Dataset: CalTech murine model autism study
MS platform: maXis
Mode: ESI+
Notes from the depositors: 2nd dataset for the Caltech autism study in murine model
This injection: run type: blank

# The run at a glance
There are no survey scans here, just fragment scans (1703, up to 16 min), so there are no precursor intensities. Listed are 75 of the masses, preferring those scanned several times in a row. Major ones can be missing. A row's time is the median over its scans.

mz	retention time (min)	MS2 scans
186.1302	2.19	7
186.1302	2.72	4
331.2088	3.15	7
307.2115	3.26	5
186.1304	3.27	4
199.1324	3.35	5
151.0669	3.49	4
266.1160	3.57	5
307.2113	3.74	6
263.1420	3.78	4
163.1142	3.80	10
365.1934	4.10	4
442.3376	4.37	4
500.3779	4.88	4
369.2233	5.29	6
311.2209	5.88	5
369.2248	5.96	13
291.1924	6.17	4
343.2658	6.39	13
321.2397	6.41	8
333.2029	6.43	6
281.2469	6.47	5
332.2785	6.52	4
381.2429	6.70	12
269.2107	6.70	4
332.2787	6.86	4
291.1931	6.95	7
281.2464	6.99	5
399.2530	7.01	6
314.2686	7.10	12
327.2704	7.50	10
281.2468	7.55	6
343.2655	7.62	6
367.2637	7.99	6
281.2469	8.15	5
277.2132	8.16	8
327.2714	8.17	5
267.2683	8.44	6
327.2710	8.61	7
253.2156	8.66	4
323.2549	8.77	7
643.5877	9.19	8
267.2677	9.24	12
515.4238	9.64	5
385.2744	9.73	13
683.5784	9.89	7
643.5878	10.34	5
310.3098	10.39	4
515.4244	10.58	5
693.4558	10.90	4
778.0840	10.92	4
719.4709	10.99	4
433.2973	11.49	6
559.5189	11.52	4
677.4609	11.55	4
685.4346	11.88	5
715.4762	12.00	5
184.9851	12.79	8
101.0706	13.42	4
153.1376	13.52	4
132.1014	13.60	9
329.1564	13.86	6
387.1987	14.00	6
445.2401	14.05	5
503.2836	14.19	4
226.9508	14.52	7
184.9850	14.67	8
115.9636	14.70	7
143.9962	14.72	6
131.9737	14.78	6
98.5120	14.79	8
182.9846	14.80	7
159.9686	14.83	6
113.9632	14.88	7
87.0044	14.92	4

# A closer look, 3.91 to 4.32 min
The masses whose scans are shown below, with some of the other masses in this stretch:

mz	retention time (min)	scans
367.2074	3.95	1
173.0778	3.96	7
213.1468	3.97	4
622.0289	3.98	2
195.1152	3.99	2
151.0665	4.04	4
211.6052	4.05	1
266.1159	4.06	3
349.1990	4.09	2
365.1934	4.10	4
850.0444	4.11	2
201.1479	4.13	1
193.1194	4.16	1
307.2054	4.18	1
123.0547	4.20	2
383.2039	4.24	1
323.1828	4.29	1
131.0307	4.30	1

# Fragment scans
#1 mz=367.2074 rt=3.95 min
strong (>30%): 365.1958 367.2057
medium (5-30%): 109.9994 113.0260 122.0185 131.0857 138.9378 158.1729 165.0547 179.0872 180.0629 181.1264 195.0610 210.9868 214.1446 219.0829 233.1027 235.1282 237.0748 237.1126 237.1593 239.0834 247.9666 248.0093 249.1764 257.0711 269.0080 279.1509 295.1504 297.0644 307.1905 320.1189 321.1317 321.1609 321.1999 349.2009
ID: Neutral losses: CH2O2 to 321.1999. Fragments with one fitting formula: 131.0857 C10H11+.

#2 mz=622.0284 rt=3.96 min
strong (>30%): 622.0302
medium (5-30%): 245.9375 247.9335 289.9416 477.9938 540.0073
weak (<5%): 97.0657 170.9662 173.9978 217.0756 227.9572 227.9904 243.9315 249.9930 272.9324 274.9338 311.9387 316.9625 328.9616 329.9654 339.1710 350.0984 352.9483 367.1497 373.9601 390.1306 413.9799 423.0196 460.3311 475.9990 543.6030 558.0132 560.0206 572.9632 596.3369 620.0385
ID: Neutral losses: CH2O2 + H2O to 558.0132. Fragments with one fitting formula: 97.0657 C6H9O+.

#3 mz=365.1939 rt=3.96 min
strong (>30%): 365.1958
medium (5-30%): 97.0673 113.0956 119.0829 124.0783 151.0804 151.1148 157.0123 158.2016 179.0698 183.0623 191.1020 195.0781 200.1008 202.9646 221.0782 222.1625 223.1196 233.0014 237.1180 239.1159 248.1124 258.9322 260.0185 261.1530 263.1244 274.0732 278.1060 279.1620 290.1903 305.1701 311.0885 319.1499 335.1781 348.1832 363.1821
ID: Ion formula probably C18H30NaO6+. This spectrum alone may not be enough to confirm it.

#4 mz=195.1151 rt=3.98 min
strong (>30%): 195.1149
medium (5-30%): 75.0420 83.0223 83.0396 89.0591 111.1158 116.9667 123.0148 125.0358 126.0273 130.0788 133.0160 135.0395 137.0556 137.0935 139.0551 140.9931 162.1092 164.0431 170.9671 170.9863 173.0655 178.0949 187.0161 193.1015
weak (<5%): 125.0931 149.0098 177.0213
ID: Fragments with one fitting formula: 89.0591 C4H9O2+. Commonly read as 89.0591 (polyethylene glycol unit), though other structures fit.

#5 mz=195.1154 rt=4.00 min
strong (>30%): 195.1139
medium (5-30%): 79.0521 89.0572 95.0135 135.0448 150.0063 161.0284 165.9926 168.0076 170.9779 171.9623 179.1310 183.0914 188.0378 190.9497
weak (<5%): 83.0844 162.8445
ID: Fragments with one fitting formula: 95.0135 C5H3O2+.

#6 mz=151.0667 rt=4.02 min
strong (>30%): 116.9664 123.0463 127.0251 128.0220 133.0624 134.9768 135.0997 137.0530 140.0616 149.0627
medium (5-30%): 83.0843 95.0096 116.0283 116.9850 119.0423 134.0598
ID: Neutral losses: H2O + NH3 to 116.0283.

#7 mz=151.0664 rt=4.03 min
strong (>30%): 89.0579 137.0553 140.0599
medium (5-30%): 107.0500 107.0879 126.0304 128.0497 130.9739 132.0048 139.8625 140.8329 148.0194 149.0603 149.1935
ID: Unassigned.

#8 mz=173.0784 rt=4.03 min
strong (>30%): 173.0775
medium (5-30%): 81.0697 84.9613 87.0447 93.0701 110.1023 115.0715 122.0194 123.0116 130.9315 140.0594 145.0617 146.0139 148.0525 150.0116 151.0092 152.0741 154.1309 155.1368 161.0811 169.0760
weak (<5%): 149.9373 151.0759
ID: Ion formula probably C6H14NaO4+. This spectrum alone may not be enough to confirm it.

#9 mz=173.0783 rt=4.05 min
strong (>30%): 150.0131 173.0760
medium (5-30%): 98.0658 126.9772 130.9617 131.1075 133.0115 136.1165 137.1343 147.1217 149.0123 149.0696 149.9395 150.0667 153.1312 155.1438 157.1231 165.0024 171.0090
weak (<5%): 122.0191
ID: Not annotated.

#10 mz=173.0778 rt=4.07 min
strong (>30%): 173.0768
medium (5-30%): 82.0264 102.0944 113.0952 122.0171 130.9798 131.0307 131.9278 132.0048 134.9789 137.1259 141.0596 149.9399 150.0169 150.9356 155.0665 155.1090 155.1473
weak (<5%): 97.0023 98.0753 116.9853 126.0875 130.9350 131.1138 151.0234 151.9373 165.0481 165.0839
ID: Neutral losses: H2O to 155.0665, C3H6 to 131.0307.

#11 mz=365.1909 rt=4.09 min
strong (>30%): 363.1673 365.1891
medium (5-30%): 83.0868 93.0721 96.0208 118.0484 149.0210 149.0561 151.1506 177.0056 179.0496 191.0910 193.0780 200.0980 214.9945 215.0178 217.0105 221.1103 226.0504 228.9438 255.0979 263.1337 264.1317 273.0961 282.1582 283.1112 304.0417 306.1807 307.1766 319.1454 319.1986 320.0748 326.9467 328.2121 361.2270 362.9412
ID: Fragments with one fitting formula: 118.0484 C4H8NO3+.

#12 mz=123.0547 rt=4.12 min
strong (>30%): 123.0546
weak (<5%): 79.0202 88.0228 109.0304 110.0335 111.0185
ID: Ion formula probably C6H7N2O+. A better scan would help confirm this.

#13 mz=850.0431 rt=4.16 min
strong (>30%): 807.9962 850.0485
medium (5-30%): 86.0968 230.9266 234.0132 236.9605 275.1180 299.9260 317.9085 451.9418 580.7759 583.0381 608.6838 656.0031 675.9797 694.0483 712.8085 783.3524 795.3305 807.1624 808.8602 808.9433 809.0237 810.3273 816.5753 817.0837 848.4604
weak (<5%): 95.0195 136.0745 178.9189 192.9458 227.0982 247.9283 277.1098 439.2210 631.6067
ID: Neutral losses: C3H6 to 807.9962. Fragments with one fitting formula: 86.0968 C5H12N+.

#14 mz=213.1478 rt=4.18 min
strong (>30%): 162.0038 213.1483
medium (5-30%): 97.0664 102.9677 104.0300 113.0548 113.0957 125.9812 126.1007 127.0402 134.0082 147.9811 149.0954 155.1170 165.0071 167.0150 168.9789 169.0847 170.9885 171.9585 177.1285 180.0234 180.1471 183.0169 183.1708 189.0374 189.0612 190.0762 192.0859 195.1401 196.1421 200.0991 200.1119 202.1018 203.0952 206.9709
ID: Ion formula probably C12H21O3+.

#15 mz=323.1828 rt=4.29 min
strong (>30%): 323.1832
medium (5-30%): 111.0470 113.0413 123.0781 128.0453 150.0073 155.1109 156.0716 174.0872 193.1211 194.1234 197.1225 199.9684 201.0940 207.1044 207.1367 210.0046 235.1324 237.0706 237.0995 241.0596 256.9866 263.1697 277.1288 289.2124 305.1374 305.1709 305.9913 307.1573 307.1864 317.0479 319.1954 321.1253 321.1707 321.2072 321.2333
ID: Ion formula probably C18H27O5+. This spectrum alone may not be enough to confirm it.

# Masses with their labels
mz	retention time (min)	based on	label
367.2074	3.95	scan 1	unknown
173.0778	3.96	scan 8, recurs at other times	tentatively C6H14NaO4+ (perhaps background, or a peak's tail)
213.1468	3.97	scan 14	tentatively C12H21O3+
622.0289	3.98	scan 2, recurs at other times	unknown (perhaps background, or a peak's tail)
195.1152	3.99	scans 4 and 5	unknown
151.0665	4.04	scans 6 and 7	unknown
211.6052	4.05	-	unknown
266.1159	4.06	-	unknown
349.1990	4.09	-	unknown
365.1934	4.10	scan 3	tentatively C18H30NaO6+
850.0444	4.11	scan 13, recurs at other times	unknown (perhaps background, or a peak's tail)
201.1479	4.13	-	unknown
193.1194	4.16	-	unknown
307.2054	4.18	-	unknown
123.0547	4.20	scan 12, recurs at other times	tentatively C6H7N2O+ (perhaps background, or a peak's tail)
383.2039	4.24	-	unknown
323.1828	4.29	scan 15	tentatively C18H27O5+
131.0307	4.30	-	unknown